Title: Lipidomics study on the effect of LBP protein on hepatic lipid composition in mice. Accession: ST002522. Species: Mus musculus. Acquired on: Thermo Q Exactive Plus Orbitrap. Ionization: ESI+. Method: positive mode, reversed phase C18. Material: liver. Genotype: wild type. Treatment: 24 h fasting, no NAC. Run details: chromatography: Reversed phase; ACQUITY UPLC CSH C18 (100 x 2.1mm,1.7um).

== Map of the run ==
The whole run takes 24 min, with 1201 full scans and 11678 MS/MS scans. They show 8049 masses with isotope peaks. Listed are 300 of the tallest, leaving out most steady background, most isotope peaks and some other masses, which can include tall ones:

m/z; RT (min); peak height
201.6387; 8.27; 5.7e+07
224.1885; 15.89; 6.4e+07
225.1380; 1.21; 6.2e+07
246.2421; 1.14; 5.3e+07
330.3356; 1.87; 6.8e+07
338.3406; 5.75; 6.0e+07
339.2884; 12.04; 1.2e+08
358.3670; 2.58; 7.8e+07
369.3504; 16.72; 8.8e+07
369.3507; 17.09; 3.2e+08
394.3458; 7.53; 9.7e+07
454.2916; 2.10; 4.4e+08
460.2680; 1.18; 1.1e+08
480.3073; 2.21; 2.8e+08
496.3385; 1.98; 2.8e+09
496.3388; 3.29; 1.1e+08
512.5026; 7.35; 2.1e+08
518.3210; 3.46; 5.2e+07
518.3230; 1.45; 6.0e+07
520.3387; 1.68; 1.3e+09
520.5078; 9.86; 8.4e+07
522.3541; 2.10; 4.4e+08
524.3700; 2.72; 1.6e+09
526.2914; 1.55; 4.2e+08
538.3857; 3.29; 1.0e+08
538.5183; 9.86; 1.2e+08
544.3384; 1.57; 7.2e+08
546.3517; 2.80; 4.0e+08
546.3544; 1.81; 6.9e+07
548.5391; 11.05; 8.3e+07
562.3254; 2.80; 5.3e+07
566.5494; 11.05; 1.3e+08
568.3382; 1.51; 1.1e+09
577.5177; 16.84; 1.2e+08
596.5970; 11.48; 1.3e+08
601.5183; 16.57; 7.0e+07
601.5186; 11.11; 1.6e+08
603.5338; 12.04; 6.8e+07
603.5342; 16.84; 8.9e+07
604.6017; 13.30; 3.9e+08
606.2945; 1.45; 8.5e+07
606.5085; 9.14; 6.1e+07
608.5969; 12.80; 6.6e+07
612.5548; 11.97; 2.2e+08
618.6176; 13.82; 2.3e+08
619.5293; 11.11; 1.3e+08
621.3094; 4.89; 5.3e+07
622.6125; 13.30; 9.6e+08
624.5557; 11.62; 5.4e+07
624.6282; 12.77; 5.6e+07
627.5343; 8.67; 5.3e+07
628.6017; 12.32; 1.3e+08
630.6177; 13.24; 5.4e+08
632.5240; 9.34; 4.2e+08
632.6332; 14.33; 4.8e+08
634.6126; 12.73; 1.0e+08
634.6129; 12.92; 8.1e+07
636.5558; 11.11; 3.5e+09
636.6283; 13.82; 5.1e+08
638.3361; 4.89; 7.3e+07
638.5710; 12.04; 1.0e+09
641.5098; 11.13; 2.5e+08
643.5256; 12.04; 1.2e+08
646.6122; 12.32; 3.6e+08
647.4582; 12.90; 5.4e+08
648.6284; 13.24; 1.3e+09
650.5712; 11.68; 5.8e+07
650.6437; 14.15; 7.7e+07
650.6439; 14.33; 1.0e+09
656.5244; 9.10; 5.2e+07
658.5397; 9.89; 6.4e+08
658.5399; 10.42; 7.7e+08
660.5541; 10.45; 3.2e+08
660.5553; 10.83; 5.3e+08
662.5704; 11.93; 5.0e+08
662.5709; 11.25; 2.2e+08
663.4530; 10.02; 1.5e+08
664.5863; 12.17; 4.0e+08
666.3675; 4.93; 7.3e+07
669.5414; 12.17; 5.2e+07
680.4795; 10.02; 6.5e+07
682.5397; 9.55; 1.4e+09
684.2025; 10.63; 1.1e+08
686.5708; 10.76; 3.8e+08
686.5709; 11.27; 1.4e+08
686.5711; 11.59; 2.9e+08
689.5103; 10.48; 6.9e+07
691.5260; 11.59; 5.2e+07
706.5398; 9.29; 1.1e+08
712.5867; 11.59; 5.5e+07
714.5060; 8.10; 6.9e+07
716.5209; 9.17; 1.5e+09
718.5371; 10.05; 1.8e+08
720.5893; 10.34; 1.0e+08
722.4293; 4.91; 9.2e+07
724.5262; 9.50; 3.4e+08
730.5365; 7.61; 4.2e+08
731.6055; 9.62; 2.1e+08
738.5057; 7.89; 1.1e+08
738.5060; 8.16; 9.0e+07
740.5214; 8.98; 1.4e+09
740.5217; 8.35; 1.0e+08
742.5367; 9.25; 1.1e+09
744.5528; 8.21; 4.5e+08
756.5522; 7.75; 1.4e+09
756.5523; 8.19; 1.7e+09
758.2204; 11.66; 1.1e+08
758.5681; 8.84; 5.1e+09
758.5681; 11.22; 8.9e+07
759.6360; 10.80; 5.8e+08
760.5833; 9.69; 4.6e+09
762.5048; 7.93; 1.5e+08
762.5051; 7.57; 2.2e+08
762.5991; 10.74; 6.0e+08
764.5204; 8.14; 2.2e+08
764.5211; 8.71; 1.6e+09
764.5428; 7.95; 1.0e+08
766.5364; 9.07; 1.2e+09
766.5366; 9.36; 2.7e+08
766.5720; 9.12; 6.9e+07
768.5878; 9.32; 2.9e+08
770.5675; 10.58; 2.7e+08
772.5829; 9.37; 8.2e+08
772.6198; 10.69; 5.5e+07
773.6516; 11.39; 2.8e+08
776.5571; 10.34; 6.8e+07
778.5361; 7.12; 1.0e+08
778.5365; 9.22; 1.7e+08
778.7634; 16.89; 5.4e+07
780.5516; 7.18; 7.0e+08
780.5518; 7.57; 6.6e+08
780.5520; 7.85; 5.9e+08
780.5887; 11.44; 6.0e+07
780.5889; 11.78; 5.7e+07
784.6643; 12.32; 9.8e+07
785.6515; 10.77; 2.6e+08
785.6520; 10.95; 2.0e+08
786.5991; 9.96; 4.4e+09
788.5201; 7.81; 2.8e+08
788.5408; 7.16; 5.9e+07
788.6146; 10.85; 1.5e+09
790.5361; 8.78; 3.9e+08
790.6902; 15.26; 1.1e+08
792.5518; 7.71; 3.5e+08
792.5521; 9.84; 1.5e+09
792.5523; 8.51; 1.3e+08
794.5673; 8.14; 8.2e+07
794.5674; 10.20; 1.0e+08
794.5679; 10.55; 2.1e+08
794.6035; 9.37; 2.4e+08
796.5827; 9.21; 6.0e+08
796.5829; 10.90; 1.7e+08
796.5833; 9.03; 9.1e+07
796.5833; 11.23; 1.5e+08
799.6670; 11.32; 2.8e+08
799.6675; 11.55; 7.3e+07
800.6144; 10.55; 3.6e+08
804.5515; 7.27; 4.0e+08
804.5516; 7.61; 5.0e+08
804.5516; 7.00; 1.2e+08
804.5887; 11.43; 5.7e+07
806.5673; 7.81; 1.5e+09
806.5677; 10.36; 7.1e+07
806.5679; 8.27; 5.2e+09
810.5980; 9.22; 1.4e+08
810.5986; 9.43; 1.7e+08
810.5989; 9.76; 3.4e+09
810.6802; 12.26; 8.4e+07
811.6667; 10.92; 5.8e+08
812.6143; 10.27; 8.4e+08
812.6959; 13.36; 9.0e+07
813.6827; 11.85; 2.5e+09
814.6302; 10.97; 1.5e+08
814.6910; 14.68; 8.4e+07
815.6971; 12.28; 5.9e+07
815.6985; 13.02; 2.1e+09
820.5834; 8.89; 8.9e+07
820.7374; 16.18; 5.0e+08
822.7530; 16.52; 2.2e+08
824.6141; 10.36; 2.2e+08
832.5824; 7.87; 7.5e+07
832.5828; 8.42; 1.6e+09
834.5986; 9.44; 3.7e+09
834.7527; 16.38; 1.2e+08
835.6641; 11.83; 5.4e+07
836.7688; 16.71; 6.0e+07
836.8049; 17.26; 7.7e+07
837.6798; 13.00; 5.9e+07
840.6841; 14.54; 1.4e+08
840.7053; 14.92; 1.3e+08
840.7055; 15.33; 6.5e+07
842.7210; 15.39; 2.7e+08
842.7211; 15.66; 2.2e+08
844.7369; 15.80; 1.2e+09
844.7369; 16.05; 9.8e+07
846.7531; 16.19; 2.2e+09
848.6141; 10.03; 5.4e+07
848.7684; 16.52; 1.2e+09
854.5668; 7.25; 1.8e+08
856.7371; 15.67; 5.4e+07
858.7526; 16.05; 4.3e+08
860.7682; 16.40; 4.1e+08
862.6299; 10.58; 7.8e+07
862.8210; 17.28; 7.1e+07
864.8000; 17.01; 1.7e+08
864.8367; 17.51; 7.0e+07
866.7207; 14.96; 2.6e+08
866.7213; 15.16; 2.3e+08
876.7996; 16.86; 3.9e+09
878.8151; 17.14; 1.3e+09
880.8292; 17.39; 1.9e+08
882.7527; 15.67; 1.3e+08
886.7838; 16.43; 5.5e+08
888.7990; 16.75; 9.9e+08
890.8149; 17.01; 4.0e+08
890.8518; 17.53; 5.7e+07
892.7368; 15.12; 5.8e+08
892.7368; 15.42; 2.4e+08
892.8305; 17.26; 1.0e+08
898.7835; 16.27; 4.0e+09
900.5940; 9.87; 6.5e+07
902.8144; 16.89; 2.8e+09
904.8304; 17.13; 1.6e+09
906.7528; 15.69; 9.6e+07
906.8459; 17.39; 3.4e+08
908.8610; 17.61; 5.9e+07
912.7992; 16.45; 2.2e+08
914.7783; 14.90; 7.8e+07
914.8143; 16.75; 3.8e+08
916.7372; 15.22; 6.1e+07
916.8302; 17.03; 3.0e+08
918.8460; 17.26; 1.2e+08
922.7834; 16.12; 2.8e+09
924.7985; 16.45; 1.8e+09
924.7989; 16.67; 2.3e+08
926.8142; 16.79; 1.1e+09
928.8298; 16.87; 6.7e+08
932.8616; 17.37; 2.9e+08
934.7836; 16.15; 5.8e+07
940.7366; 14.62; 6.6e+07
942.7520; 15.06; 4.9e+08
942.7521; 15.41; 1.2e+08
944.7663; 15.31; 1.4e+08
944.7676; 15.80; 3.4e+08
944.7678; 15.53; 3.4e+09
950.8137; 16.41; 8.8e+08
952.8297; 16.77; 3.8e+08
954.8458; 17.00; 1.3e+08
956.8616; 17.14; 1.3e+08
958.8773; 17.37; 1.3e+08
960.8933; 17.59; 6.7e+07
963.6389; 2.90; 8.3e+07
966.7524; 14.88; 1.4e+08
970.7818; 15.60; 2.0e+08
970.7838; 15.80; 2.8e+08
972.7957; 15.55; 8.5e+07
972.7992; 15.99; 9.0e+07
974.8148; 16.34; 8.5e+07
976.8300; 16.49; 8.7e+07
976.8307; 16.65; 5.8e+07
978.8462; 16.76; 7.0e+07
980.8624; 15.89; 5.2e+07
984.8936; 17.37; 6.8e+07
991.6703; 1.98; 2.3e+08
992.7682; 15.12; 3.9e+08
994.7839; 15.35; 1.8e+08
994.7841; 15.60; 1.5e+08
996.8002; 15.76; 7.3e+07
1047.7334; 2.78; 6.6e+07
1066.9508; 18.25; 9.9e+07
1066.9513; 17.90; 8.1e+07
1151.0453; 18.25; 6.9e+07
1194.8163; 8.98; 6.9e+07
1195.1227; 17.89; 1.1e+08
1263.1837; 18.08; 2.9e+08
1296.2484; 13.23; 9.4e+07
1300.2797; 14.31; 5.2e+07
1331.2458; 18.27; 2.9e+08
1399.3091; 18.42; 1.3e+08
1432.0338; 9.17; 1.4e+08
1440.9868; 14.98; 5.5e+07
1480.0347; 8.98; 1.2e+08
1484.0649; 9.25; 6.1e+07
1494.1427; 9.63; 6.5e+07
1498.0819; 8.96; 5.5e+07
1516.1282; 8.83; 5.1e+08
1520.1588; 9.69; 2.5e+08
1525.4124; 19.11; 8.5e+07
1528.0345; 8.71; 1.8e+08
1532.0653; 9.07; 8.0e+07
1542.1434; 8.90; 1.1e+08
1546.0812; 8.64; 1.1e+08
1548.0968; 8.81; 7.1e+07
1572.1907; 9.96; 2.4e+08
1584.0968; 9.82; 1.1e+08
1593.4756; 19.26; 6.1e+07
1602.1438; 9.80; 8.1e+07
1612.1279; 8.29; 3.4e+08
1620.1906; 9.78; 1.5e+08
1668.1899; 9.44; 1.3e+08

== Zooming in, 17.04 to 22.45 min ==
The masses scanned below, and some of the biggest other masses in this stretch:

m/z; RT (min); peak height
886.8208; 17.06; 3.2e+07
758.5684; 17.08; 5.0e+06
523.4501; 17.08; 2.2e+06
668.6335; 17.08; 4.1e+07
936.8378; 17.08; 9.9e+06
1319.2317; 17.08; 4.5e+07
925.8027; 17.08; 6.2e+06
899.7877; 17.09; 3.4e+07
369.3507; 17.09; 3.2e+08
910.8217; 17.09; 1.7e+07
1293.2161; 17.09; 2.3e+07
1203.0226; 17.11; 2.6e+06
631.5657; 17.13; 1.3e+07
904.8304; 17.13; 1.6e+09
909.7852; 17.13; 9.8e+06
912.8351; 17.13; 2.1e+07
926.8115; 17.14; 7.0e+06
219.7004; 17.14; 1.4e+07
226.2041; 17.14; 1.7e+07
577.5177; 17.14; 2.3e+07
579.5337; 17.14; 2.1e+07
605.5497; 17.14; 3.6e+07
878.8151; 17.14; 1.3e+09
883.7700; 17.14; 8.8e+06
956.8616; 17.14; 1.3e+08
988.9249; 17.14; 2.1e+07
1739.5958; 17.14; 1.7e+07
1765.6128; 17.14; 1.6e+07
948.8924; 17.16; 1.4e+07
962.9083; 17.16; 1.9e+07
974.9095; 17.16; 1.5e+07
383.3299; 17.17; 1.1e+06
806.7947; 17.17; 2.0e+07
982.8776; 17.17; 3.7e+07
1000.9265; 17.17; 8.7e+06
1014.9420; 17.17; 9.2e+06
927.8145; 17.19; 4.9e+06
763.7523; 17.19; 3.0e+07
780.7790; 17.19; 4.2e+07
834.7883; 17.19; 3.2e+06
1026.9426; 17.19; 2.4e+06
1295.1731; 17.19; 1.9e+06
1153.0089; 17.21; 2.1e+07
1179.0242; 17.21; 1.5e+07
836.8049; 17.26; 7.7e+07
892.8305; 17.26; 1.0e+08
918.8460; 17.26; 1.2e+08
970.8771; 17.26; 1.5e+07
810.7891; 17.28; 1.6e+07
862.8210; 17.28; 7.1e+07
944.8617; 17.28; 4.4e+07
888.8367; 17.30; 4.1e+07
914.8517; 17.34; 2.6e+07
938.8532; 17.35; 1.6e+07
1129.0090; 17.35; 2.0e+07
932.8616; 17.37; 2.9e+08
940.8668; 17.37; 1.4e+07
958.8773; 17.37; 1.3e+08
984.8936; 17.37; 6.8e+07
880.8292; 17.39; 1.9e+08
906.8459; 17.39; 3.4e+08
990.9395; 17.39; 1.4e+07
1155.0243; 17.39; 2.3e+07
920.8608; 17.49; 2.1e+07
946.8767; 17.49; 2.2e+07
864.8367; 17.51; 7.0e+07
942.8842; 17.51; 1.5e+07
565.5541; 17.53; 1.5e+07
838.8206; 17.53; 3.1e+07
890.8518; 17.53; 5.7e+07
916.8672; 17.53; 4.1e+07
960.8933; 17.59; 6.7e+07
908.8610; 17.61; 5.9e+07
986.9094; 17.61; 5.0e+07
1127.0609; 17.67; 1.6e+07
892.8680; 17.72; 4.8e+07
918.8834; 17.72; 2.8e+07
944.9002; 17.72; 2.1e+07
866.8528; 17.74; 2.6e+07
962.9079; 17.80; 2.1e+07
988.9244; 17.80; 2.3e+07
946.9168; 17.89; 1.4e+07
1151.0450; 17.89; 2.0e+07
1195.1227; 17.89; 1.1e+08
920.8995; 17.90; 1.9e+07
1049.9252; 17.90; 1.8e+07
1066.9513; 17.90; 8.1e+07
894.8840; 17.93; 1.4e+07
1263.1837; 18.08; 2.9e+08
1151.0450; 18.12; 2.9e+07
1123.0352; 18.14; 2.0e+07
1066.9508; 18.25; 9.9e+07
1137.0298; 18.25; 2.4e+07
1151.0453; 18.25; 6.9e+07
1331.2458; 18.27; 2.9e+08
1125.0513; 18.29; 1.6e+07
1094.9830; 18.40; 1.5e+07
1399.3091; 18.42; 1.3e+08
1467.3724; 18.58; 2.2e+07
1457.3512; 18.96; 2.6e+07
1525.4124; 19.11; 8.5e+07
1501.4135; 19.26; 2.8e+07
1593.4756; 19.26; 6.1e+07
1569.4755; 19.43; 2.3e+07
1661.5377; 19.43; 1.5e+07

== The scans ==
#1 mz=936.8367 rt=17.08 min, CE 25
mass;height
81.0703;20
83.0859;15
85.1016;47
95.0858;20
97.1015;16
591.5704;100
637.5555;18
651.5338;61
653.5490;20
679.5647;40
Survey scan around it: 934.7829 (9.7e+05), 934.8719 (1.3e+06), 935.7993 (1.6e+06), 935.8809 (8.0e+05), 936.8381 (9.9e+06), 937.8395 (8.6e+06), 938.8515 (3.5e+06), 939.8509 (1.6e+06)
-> Tentative composition C61H110NO5+.
Fragment ions:
  679.5647 = C45H75O4+
  653.5490 = C43H73O4+
  651.5338 = C43H71O4+
  637.5555 = C43H73O3+
  591.5704 = C39H75O3+
  97.1015 = C7H13+
  95.0858 = C7H11+
  85.1016 = C6H13+
  83.0859 = C6H11+
  81.0703 = C6H9+

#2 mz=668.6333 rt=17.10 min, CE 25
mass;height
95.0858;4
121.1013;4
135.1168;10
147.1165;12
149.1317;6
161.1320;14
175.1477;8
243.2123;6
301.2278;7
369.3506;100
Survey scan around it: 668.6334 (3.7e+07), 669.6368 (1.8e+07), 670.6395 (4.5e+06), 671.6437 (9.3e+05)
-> Lipid: CE 18:1 (C45H78O2, [M+NH4]+). The chain is known only by its carbons and double bonds.
Fragment ions:
  369.3506 = C27H45+
  243.2123 = C18H27+
  175.1477 = C13H19+
  161.1320 = C12H17+
  147.1165 = C11H15+
  135.1168 = C10H15+
  121.1013 = C9H13+
  95.0858 = C7H11+

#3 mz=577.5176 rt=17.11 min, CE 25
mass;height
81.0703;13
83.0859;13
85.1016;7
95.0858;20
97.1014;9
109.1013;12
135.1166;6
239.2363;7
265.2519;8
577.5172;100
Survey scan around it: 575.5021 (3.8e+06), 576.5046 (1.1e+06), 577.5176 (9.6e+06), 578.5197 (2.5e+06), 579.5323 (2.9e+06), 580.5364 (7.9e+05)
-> The ion is C37H69O4+. (p = 1.00).
Fragment ions:
  577.5172 = C37H69O4+ precursor
  265.2519 = C18H33O+
  239.2363 = C16H31O+
  135.1166 = C10H15+
  109.1013 = C8H13+
  97.1014 = C7H13+
  95.0858 = C7H11+
  85.1016 = C6H13+
  83.0859 = C6H11+
  81.0703 = C6H9+

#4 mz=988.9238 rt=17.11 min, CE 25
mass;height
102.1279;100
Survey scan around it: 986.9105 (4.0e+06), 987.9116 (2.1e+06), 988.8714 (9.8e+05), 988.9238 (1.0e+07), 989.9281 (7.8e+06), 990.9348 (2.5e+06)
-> The ion is C63H122NO6+. (p = 0.92) Likely class: Glycerolipids.

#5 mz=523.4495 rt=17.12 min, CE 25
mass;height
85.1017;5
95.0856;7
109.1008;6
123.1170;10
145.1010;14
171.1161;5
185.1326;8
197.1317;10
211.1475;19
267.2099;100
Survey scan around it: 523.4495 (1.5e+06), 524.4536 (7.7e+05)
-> The ion is C36H59O2+.

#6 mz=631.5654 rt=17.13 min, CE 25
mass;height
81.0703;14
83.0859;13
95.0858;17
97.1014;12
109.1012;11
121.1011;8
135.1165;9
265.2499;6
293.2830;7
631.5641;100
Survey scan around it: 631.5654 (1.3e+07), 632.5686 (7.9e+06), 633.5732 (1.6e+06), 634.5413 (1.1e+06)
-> The ion is C41H75O4+. (p = 0.95). Likely class: Glycerolipids.
Fragment ions:
  631.5641 = C41H75O4+ precursor
  135.1165 = C10H15+
  121.1011 = C9H13+
  109.1012 = C8H13+
  97.1014 = C7H13+
  95.0858 = C7H11+
  83.0859 = C6H11+
  81.0703 = C6H9+

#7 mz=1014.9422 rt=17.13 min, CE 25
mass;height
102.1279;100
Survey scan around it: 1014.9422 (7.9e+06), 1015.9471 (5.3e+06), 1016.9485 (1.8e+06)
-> The ion is C65H124NO6+. (p = 0.91) Likely class: Glycerolipids.

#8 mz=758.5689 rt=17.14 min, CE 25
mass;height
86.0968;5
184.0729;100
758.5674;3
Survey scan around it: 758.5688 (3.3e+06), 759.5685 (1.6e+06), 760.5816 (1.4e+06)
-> Lipid PC 34:2 (C42H80NO8P, [M+H]+); chains and positions are not fixed. (p = 0.99).
Fragment ions:
  758.5674 = C42H81NO8P+ precursor
  184.0729 = C5H15NO4P+
  86.0968 = C5H12N+

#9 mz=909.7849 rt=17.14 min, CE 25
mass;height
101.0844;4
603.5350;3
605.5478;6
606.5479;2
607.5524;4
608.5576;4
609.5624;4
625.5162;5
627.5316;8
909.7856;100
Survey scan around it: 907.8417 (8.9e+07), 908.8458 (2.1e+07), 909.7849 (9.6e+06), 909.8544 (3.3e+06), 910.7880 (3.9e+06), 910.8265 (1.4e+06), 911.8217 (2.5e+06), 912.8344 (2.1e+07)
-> Ion C57H106NaO6+, likely [M+Na]+ of C57H106O6; structure open. (p = 0.89).
Fragment ions:
  909.7856 = C57H106NaO6+ precursor
  627.5316 = C39H72NaO4+
  625.5162 = C39H70NaO4+
  609.5624 = C42H73O2+
  605.5478 = C37H74NaO4+

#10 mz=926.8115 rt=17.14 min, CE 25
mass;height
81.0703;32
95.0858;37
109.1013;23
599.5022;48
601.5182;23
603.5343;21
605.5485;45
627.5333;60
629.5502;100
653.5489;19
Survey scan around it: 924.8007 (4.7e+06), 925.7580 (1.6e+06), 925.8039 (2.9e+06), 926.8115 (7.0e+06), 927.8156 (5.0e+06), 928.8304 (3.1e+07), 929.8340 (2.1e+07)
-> [M+NH4]+ of TG 56:5, C59H104O6 (rule-based lipid annotation). Only the total of carbons and double bonds is known.
Fragment ions:
  653.5489 = C43H73O4+
  629.5502 = C41H73O4+
  627.5333 = C41H71O4+
  603.5343 = C39H71O4+
  601.5182 = C39H69O4+
  599.5022 = C39H67O4+
  109.1013 = C8H13+
  95.0858 = C7H11+
  81.0703 = C6H9+

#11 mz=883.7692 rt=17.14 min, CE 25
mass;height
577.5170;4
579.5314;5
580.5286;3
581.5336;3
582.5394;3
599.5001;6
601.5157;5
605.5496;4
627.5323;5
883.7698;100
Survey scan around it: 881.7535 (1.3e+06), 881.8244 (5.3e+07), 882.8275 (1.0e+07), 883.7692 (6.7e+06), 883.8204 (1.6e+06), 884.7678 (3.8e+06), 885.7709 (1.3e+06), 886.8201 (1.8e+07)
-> Ion C55H104NaO6+, likely [M+Na]+ of C55H104O6; structure open. (p = 0.90). Likely class: Glycerolipids.
Fragment ions:
  883.7698 = C55H104NaO6+ precursor
  627.5323 = C39H72NaO4+
  601.5157 = C37H70NaO4+
  599.5001 = C37H68NaO4+
  579.5314 = C35H72NaO4+
  577.5170 = C35H70NaO4+

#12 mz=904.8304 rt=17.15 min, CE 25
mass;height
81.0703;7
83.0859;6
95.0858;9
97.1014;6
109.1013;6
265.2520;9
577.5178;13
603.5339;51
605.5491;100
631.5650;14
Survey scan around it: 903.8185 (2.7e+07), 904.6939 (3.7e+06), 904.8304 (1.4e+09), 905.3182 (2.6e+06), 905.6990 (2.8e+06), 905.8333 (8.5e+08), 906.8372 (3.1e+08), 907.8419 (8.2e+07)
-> Comes out with scan 9, and the two masses fit one molecule, C57H106O6, as [M+Na]+ there and [M+NH4]+ here. triacylglycerol; TG 54:2; C57H106O6; [M+NH4]+.
Fragment ions:
  631.5650 = C41H75O4+
  605.5491 = C39H73O4+
  603.5339 = C39H71O4+
  577.5178 = C37H69O4+
  265.2520 = C18H33O+
  109.1013 = C8H13+
  97.1014 = C7H13+
  95.0858 = C7H11+
  83.0859 = C6H11+
  81.0703 = C6H9+

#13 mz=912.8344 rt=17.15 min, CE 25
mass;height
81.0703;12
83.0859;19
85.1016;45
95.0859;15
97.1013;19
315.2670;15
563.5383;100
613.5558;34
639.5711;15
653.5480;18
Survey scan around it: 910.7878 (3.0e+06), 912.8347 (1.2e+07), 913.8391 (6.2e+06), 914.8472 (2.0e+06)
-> Ion C59H110NO5+, likely [M+NH4]+ of C59H106O5; structure open. (p = 0.98). Likely class: Glycerolipids.
Fragment ions:
  639.5711 = C43H75O3+
  613.5558 = C41H73O3+
  563.5383 = C37H71O3+
  97.1013 = C7H13+
  95.0859 = C7H11+
  85.1016 = C6H13+
  83.0859 = C6H11+
  81.0703 = C6H9+

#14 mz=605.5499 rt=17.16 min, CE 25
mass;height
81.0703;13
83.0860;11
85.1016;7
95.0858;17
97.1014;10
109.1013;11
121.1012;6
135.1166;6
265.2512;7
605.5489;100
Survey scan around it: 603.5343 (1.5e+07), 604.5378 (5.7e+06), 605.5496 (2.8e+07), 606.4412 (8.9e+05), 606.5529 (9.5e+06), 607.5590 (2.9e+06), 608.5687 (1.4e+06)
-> Elutes with scan 12, which has this ion among its fragments, so it may be a piece formed before the scan. Without that clue: The ion is C39H73O4+. (p = 1.00). Likely class: Glycerolipids.
Fragment ions:
  605.5489 = C39H73O4+ precursor
  135.1166 = C10H15+
  121.1012 = C9H13+
  109.1013 = C8H13+
  97.1014 = C7H13+
  95.0858 = C7H11+
  85.1016 = C6H13+
  83.0860 = C6H11+
  81.0703 = C6H9+

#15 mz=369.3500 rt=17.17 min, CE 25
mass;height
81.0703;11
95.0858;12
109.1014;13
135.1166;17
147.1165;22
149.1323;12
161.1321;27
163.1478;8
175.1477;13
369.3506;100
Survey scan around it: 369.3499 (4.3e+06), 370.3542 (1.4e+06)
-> The ion is C27H45+. (p = 1.00). Likely class: Steroids and steroid derivatives.
Fragment ions:
  369.3506 = C27H45+ precursor
  175.1477 = C13H19+
  163.1478 = C12H19+
  161.1321 = C12H17+
  149.1323 = C11H17+
  147.1165 = C11H15+
  135.1166 = C10H15+
  109.1014 = C8H13+
  95.0858 = C7H11+
  81.0703 = C6H9+

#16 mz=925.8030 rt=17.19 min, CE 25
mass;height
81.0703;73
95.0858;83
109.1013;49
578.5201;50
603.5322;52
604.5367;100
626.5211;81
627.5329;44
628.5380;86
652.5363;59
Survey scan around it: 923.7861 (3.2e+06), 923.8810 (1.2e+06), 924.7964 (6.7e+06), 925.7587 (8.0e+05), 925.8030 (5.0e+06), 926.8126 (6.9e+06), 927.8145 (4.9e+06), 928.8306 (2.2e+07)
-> The ion is C59H106NO6+. The selected precursor is its M+1 isotope peak. (p = 0.97)

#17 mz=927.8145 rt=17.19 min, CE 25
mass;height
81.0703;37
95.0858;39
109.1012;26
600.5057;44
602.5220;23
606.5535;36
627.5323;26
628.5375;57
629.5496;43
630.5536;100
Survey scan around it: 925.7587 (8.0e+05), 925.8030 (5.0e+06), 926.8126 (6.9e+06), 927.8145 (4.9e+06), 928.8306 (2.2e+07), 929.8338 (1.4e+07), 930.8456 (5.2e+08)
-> The ion is C59H108NO6+. The selected precursor is its M+1 isotope peak.

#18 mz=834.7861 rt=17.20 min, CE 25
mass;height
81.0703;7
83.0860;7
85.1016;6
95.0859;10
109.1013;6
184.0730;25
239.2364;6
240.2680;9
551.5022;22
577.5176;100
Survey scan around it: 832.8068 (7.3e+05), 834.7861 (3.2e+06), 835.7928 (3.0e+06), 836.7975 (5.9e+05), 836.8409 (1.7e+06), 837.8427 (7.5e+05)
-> Tentative composition C53H104NO5+.
Fragment ions:
  577.5176 = C37H69O4+
  551.5022 = C35H67O4+
  240.2680 = C16H34N+
  239.2364 = C16H31O+
  109.1013 = C8H13+
  95.0859 = C7H11+
  85.1016 = C6H13+
  83.0860 = C6H11+
  81.0703 = C6H9+

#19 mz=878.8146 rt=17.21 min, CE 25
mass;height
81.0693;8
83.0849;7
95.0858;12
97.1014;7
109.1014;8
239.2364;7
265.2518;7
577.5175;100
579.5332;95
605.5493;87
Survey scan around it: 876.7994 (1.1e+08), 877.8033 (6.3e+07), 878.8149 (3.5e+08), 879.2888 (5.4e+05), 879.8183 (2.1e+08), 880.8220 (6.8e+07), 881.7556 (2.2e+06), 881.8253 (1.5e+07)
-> Elutes with scan 11, and together they fit one molecule, C55H104O6, as [M+Na]+ there and [M+NH4]+ here. Level 3: TG 52:1 | C55H104O6 | [M+NH4]+.
Fragment ions:
  605.5493 = C39H73O4+
  579.5332 = C37H71O4+
  577.5175 = C37H69O4+
  239.2364 = C16H31O+
  109.1014 = C8H13+
  97.1014 = C7H13+
  95.0858 = C7H11+
  83.0849 = C6H11+
  81.0693 = C6H9+

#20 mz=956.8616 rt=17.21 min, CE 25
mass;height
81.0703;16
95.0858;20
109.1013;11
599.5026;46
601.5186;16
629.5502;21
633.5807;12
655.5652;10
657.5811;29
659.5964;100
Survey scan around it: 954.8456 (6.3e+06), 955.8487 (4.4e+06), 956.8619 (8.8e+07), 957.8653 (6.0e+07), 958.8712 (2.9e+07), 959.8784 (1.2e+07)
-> [M+NH4]+ of TG 58:4, C61H110O6 (rule-based lipid annotation).
Fragment ions:
  659.5964 = C43H79O4+
  657.5811 = C43H77O4+
  655.5652 = C43H75O4+
  633.5807 = C41H77O4+
  629.5502 = C41H73O4+
  601.5186 = C39H69O4+
  599.5026 = C39H67O4+
  109.1013 = C8H13+
  95.0858 = C7H11+
  81.0703 = C6H9+

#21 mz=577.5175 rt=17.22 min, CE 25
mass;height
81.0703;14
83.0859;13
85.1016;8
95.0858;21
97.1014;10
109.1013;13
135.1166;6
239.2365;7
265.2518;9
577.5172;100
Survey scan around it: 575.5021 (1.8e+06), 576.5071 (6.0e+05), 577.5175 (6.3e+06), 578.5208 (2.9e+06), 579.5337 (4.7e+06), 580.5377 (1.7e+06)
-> Comes out with scan 12, which has this ion among its fragments, so it may be a piece formed before the scan. Going by this scan only: The ion is C37H69O4+. (p = 1.00).
Fragment ions:
  577.5172 = C37H69O4+ precursor
  239.2365 = C16H31O+
  135.1166 = C10H15+
  109.1013 = C8H13+
  97.1014 = C7H13+
  95.0858 = C7H11+
  85.1016 = C6H13+
  83.0859 = C6H11+
  81.0703 = C6H9+

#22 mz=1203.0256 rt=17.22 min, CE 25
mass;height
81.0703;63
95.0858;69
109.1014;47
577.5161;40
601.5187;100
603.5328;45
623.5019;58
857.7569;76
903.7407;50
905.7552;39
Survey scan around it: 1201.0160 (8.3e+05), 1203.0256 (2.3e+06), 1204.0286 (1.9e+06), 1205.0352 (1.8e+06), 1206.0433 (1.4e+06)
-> Tentative composition C75H137NNaO8+. This ion alone may not settle the call. (p = 0.61).
Fragment ions:
  905.7552 = C57H102NaO6+
  903.7407 = C57H100NaO6+
  109.1014 = C8H13+
  95.0858 = C7H11+
  81.0703 = C6H9+

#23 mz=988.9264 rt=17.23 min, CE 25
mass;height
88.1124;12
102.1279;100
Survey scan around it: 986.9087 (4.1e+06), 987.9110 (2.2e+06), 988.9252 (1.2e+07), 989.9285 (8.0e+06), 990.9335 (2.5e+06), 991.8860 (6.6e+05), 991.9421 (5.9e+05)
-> Tentative composition C63H122NO6+. (p = 0.80)

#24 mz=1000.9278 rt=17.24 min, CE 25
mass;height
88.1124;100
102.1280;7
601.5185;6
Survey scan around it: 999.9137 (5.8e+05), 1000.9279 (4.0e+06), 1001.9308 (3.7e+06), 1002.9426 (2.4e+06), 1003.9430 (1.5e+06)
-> Tentative composition C64H122NO6+. A better scan would help confirm this. (p = 0.80).
Fragment ions:
  601.5185 = C39H69O4+

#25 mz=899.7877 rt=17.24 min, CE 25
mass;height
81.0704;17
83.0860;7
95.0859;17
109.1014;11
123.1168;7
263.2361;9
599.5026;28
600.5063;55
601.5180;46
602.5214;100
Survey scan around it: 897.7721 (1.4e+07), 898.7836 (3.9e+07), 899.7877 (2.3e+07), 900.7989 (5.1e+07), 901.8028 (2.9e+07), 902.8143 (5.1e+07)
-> The ion is C57H104NO6+. The selected precursor is its M+1 isotope peak.

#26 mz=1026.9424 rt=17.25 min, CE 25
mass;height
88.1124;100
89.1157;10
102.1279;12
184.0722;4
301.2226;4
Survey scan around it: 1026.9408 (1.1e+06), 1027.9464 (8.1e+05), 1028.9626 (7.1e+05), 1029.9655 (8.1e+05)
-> Low-mass fragments fit 102.1279 C6H16N+, 88.1124 C5H14N+.

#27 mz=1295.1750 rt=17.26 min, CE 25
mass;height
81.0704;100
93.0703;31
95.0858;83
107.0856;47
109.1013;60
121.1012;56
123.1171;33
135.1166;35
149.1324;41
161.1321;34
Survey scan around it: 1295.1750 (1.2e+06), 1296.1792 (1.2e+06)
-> Low-mass fragments fit 161.1321 C12H17+, 149.1324 C11H17+, 135.1166 C10H15+, 123.1171 C9H15+, 121.1012 C9H13+, 109.1013 C8H13+, 107.0856 C8H11+, 95.0858 C7H11+, 93.0703 C7H9+, 81.0704 C6H9+.

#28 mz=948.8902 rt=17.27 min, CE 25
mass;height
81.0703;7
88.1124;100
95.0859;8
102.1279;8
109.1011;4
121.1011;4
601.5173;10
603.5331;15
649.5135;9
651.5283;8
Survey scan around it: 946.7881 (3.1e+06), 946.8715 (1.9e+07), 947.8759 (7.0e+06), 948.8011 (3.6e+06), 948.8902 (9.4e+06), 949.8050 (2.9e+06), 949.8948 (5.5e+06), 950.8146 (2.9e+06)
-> Tentative composition C60H118NO6+. A better scan would help confirm this. (p = 0.70).
Fragment ions:
  121.1011 = C9H13+
  95.0859 = C7H11+
  81.0703 = C6H9+

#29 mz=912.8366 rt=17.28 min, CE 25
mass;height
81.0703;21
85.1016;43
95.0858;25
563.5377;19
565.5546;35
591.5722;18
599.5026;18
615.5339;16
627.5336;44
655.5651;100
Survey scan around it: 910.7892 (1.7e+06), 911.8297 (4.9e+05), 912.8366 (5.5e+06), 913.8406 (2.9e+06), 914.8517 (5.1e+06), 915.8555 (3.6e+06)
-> Tentative composition C59H110NO5+.
Fragment ions:
  655.5651 = C43H75O4+
  627.5336 = C41H71O4+
  615.5339 = C40H71O4+
  599.5026 = C39H67O4+
  591.5722 = C39H75O3+
  565.5546 = C37H73O3+
  95.0858 = C7H11+
  85.1016 = C6H13+
  81.0703 = C6H9+

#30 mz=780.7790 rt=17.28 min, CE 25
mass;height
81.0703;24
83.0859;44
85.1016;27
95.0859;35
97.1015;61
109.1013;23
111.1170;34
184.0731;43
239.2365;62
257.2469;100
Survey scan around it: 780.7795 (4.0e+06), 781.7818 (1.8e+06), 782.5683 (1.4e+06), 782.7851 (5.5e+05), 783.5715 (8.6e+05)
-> Low-mass fragments fit 111.1170 C8H15+, 109.1013 C8H13+, 97.1015 C7H13+, 95.0859 C7H11+, 85.1016 C6H13+, 83.0859 C6H11+, 81.0703 C6H9+.

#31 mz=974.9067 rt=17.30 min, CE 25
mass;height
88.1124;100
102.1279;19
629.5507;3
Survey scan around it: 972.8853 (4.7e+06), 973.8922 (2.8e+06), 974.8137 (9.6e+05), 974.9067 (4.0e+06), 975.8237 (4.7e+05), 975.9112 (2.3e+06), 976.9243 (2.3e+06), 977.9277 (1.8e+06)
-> Tentative composition C62H120NO6+. (p = 0.86)

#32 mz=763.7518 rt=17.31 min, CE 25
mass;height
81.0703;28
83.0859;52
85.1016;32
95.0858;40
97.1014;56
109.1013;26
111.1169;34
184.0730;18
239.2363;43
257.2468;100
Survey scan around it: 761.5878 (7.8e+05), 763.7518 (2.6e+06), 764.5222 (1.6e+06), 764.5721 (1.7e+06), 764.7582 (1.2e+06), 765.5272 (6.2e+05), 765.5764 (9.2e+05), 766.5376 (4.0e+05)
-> Tentative composition C50H99O4+. (p = 0.65).
Fragment ions:
  257.2468 = C16H33O2+
  239.2363 = C16H31O+
  111.1169 = C8H15+
  109.1013 = C8H13+
  97.1014 = C7H13+
  95.0858 = C7H11+
  85.1016 = C6H13+
  83.0859 = C6H11+
  81.0703 = C6H9+

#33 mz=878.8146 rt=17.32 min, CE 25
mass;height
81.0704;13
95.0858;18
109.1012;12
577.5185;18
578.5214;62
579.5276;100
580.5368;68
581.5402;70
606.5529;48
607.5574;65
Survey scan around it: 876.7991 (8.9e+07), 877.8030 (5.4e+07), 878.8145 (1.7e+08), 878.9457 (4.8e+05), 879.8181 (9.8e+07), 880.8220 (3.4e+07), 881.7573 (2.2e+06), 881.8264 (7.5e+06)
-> Elutes with scan 11, and the two masses fit one molecule, C55H104O6, as [M+Na]+ there and [M+NH4]+ here. That would make the ion C55H108NO6+.

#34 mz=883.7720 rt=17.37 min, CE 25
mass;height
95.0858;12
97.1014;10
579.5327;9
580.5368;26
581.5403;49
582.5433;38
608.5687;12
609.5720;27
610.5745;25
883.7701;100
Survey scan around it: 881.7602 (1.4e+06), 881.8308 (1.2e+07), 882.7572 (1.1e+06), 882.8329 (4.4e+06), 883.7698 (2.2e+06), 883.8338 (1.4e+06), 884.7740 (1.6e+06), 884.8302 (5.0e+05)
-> Appears at about the same time as scan 19, and the two masses fit one molecule, C55H104O6, as [M+NH4]+ there and [M+Na]+ here. So this ion is probably C55H104NaO6+.

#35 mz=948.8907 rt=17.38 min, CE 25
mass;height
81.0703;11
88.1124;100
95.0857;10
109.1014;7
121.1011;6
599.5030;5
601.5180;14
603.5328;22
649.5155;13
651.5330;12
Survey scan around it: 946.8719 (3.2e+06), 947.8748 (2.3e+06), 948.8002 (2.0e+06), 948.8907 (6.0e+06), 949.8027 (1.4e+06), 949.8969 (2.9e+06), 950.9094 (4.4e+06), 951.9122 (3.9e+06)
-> Tentative composition C60H118NO6+. A better scan would help confirm this. (p = 0.70).
Fragment ions:
  121.1011 = C9H13+
  109.1014 = C8H13+
  95.0857 = C7H11+
  81.0703 = C6H9+

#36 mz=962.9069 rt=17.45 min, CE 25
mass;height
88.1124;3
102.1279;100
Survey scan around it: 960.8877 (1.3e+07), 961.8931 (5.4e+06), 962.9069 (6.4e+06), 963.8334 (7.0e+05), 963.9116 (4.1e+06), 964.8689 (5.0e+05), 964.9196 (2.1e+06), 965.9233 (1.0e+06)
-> Tentative composition C61H120NO6+. (p = 0.85)

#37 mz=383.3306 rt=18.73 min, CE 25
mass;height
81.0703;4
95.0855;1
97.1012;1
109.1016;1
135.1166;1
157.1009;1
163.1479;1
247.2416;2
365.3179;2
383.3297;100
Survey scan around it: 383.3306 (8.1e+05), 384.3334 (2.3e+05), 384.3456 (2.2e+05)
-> Ion C27H43O+, likely [M+H]+ of C27H42O; structure open. (p = 0.78). Likely class: Steroids and steroid derivatives.
Fragment ions:
  383.3297 = C27H43O+ precursor
  247.2416 = C18H31+
  163.1479 = C12H19+
  157.1009 = C12H13+
  135.1166 = C10H15+
  109.1016 = C8H13+
  97.1012 = C7H13+
  95.0855 = C7H11+
  81.0703 = C6H9+
Candidates, with the chance of each:
  3,5-cholestadien-7-one, CC(C)CCCC(C)C1CCC2C3C(=O)C=C4C=CCCC4(C)C3CCC12C as [M+H]+ 51%
  CC(C)CCCC(C)C1CCC2C3=CC=C4CC(=O)CCC4(C)C3CCC21C as [M+H]+ 13%
  7-Oxocholesterol, CC(C)CCCC(C)C1CCC2C3C(=O)C=C4CC(O)CCC4(C)C3CCC12C as [M+H-H2O]+ 4%
  CC(C)CCCC(C)C1CCC2C3C(C=O)=C4C=CCCC4(C)C3CCC12C as [M+H]+ 4%
  other 28%

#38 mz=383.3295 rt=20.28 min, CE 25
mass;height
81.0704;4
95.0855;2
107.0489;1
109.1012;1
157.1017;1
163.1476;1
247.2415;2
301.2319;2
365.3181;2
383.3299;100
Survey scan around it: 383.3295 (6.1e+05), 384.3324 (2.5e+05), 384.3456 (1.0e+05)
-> Ion C27H43O+, likely [M+H]+ of C27H42O; structure open. (p = 0.79). Likely class: Steroids and steroid derivatives.
Fragment ions:
  383.3299 = C27H43O+ precursor
  247.2415 = C18H31+
  163.1476 = C12H19+
  157.1017 = C12H13+
  109.1012 = C8H13+
  107.0489 = C7H7O+
  95.0855 = C7H11+
  81.0704 = C6H9+
Candidates, with the chance of each:
  3,5-cholestadien-7-one, CC(C)CCCC(C)C1CCC2C3C(=O)C=C4C=CCCC4(C)C3CCC12C as [M+H]+ 51%
  CC(C)CCCC(C)C1CCC2C3=CC=C4CC(=O)CCC4(C)C3CCC21C as [M+H]+ 13%
  7-Oxocholesterol, CC(C)CCCC(C)C1CCC2C3C(=O)C=C4CC(O)CCC4(C)C3CCC12C as [M+H-H2O]+ 4%
  CC(C)CCCC(C)C1CCC2C3C(C=O)=C4C=CCCC4(C)C3CCC12C as [M+H]+ 4%
  other 28%

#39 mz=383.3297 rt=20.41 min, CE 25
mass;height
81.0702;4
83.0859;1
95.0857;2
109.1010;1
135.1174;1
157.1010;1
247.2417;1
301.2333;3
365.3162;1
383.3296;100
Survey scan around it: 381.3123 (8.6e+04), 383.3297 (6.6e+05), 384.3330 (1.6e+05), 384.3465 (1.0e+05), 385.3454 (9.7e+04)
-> Ion C27H43O+, likely [M+H]+ of C27H42O; structure open. (p = 0.78).
Fragment ions:
  383.3296 = C27H43O+ precursor
  247.2417 = C18H31+
  157.1010 = C12H13+
  135.1174 = C10H15+
  109.1010 = C8H13+
  95.0857 = C7H11+
  83.0859 = C6H11+
  81.0702 = C6H9+
Candidates, with the chance of each:
  3,5-cholestadien-7-one, CC(C)CCCC(C)C1CCC2C3C(=O)C=C4C=CCCC4(C)C3CCC12C as [M+H]+ 51%
  CC(C)CCCC(C)C1CCC2C3=CC=C4CC(=O)CCC4(C)C3CCC21C as [M+H]+ 13%
  7-Oxocholesterol, CC(C)CCCC(C)C1CCC2C3C(=O)C=C4CC(O)CCC4(C)C3CCC12C as [M+H-H2O]+ 4%
  CC(C)CCCC(C)C1CCC2C3C(C=O)=C4C=CCCC4(C)C3CCC12C as [M+H]+ 4%
  other 28%

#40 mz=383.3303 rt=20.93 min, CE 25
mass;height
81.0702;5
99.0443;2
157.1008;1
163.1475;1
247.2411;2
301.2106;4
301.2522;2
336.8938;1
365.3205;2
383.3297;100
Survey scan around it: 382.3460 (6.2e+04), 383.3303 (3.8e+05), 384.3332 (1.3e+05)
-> The ion is C27H43O+. (p = 0.96).
Fragment ions:
  383.3297 = C27H43O+ precursor
  365.3205 = C27H41+ (loss of H2O)
  301.2522 = C21H33O+ (loss of C6H10)
  163.1475 = C12H19+
  157.1008 = C12H13+
  81.0702 = C6H9+
Candidates, with the chance of each:
  Cholest-4,6-Dien-3-One, CC(C)CCCC(C)C1CCC2C3C=CC4=CC(=O)CCC4(C)C3CCC12C as [M+H]+ 10%
  7-Oxocholesterol, CC(C)CCCC(C)C1CCC2C3C(=O)C=C4CC(O)CCC4(C)C3CCC12C as [M+H-H2O]+ 8%
  alfacalcidol, C=C1C(=CC=C2CCCC3(C)C2CCC3C(C)CCCC(C)C)CC(O)CC1O as [M+H-H2O]+ 6%
  other 76%

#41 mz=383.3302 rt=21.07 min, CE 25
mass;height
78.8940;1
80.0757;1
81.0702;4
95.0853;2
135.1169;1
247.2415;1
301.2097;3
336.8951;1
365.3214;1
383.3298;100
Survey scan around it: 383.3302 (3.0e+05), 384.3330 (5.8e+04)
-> The ion is C27H43O+. (p = 0.95).
Fragment ions:
  383.3298 = C27H43O+ precursor
  365.3214 = C27H41+ (loss of H2O)
  247.2415 = C18H31+
  135.1169 = C10H15+
  95.0853 = C7H11+
  81.0702 = C6H9+
Candidates, with the chance of each:
  3,5-cholestadien-7-one, CC(C)CCCC(C)C1CCC2C3C(=O)C=C4C=CCCC4(C)C3CCC12C as [M+H]+ 22%
  7-Oxocholesterol, CC(C)CCCC(C)C1CCC2C3C(=O)C=C4CC(O)CCC4(C)C3CCC12C as [M+H-H2O]+ 12%
  CC(C)CCCC(C)C1CCC2C3C(C=O)=C4C=CCCC4(C)C3CCC12C as [M+H]+ 9%
  other 57%

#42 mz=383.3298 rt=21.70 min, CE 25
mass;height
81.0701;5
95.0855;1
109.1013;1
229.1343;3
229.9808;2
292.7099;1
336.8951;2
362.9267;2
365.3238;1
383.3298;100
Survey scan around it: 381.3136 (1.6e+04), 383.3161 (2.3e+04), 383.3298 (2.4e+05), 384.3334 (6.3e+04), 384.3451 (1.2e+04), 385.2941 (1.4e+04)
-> Tentative composition C27H43O+.

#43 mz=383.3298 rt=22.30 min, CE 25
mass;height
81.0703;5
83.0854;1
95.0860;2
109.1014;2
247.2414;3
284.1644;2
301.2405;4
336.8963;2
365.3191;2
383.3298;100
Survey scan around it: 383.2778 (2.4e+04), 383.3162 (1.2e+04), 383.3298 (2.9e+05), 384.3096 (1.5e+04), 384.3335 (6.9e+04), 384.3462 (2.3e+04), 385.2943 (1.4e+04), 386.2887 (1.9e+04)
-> The ion is C27H43O+. (p = 1.00). Likely class: Steroids and steroid derivatives.
Fragment ions:
  383.3298 = C27H43O+ precursor
  247.2414 = C18H31+
  109.1014 = C8H13+
  95.0860 = C7H11+
  83.0854 = C6H11+
  81.0703 = C6H9+
Candidates, with the chance of each:
  3,5-cholestadien-7-one, CC(C)CCCC(C)C1CCC2C3C(=O)C=C4C=CCCC4(C)C3CCC12C as [M+H]+ 28%
  7-Oxocholesterol, CC(C)CCCC(C)C1CCC2C3C(=O)C=C4CC(O)CCC4(C)C3CCC12C as [M+H-H2O]+ 13%
  CC(C)CCCC(C)C1CCC2C3C(C=O)=C4C=CCCC4(C)C3CCC12C as [M+H]+ 7%
  CC1=C(C#CC2=CCCC3(C)C2CCC3C(C)CCCC(C)C)CC(O)CC1 as [M+H]+ 5%
  CC(C)CCCC(C)C1CCC2C3CC(=O)C4=CC=CCC4(C)C3CCC12C as [M+H]+ 3%
  other 44%

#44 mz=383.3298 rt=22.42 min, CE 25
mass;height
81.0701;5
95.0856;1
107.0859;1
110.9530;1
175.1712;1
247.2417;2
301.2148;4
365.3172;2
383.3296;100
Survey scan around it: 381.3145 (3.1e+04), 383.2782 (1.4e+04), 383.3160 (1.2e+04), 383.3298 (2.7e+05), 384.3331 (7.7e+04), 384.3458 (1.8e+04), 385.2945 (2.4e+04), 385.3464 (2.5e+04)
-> The ion is C27H43O+. (p = 1.00). Likely class: Steroids and steroid derivatives.
Fragment ions:
  383.3296 = C27H43O+ precursor
  247.2417 = C18H31+
  107.0859 = C8H11+
  95.0856 = C7H11+
  81.0701 = C6H9+
Candidates, with the chance of each:
  3,5-cholestadien-7-one, CC(C)CCCC(C)C1CCC2C3C(=O)C=C4C=CCCC4(C)C3CCC12C as [M+H]+ 29%
  7-Oxocholesterol, CC(C)CCCC(C)C1CCC2C3C(=O)C=C4CC(O)CCC4(C)C3CCC12C as [M+H-H2O]+ 13%
  CC(C)CCCC(C)C1CCC2C3C(C=O)=C4C=CCCC4(C)C3CCC12C as [M+H]+ 7%
  CC1=C(C#CC2=CCCC3(C)C2CCC3C(C)CCCC(C)C)CC(O)CC1 as [M+H]+ 5%
  CC(C)CCCC(C)C1CCC2C3CC(=O)C4=CC=CCC4(C)C3CCC12C as [M+H]+ 3%
  other 43%

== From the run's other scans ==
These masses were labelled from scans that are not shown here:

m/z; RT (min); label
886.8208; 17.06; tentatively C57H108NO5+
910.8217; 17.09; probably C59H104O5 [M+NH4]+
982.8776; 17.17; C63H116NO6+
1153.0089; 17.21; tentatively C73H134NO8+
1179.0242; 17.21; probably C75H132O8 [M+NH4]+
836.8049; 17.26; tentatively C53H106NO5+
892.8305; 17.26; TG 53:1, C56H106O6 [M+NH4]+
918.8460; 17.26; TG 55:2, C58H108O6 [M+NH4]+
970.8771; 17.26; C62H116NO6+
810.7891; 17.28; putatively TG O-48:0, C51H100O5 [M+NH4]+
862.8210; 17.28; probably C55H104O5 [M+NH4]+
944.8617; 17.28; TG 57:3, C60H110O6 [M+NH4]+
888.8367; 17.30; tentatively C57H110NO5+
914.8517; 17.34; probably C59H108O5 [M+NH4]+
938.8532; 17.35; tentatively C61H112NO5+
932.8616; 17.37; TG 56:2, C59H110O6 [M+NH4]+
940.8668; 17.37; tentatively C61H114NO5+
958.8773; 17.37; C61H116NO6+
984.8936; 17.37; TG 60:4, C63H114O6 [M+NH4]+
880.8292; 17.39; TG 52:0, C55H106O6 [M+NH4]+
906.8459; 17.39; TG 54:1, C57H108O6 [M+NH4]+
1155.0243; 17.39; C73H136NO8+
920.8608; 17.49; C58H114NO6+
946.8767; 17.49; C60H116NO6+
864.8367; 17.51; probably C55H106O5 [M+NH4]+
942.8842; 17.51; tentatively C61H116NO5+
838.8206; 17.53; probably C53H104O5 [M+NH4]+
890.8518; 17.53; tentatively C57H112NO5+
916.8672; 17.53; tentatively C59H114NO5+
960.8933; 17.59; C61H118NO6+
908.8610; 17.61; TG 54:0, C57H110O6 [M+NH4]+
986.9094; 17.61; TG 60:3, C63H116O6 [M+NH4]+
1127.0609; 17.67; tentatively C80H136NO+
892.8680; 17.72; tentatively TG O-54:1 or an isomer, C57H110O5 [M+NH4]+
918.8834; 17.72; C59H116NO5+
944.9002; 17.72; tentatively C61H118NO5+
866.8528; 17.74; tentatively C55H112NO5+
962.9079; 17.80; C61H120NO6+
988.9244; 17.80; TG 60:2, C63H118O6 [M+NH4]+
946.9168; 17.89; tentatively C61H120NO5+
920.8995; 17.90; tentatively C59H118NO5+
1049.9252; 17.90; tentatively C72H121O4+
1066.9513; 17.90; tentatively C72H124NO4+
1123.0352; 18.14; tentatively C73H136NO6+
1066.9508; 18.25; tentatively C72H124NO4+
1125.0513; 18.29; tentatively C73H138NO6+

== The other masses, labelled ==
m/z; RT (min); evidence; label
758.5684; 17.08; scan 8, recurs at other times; PC 34:2, C42H80NO8P [M+H]+ (perhaps background, or a peak's tail)
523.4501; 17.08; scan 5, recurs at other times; probably C36H59O2+ (perhaps background, or a peak's tail)
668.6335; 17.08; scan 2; CE 18:1, C45H78O2 [M+NH4]+
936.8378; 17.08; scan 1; tentatively C61H110NO5+
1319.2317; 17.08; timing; probably [2M+NH4]+ of the molecule that gives 668.6335 (CE 18:1)
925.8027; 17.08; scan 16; perhaps an isotope peak of C59H106NO6+
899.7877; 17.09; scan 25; perhaps an isotope peak of C57H104NO6+
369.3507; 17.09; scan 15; C27H45+
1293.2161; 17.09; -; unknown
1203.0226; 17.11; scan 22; tentatively C75H137NNaO8+
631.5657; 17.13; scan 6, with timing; C41H75O4+, probably an in-source fragment of the molecule that gives 904.8304 (TG 54:2)
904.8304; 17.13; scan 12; TG 54:2, C57H106O6 [M+NH4]+
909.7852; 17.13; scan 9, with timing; probably [M+Na]+ of the molecule that gives 904.8304 (TG 54:2)
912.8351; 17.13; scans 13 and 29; probably C59H106O5 [M+NH4]+
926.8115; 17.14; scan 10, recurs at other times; TG 56:5, C59H104O6 [M+NH4]+ (perhaps background, or a peak's tail)
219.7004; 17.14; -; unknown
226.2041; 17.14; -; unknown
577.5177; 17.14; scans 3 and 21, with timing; C37H69O4+, probably an in-source fragment of the molecule that gives 904.8304 (TG 54:2)
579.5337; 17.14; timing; probably an in-source fragment of the molecule that gives 878.8151 (TG 52:1)
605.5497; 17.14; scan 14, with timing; C39H73O4+, probably an in-source fragment of the molecule that gives 904.8304 (TG 54:2)
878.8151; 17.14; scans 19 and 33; TG 52:1, C55H104O6 [M+NH4]+
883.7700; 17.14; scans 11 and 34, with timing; probably [M+Na]+ of the molecule that gives 878.8151 (TG 52:1)
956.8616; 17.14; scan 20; TG 58:4, C61H110O6 [M+NH4]+
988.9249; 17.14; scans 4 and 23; C63H122NO6+
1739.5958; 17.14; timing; probably [2M+NH4]+ of the molecule that gives 878.8151 (TG 52:1)
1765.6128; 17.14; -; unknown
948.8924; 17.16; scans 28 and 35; tentatively C60H118NO6+
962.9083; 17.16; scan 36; tentatively C61H120NO6+
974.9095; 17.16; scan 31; tentatively C62H120NO6+
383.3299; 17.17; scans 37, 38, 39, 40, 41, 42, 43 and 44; probably C27H42O [M+H]+
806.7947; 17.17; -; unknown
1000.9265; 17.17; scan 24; tentatively C64H122NO6+
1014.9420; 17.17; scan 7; C65H124NO6+
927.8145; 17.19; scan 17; perhaps an isotope peak of C59H108NO6+
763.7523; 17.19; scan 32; tentatively C50H99O4+
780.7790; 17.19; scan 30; unknown
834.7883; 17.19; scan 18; tentatively C53H104NO5+
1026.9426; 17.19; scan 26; unknown
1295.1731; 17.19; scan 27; unknown
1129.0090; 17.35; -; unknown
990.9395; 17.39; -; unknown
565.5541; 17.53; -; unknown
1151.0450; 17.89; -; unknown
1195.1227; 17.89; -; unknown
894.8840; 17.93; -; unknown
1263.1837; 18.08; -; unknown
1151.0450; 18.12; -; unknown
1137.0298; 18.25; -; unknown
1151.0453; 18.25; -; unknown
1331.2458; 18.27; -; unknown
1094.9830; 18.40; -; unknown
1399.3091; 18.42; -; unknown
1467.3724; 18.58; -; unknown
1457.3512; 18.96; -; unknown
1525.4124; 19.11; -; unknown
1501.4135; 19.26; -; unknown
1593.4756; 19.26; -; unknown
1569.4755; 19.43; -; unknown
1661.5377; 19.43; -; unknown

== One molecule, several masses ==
- At 17.08 min, 2 masses probably come from one molecule, CE 18:1 (C45H78O2): 668.6335 [M+NH4]+ and 1319.2317 [2M+NH4]+.
- At 17.13 min, 5 masses probably come from one molecule, TG 54:2 (C57H106O6): 904.8304 [M+NH4]+, 909.7852 [M+Na]+, 577.5177 fragment, 605.5497 fragment and 631.5657 fragment.
- At 17.14 min, 4 masses probably come from one molecule, TG 52:1 (C55H104O6): 878.8151 [M+NH4]+, 883.7700 [M+Na]+, 1739.5958 [2M+NH4]+ and 579.5337 fragment.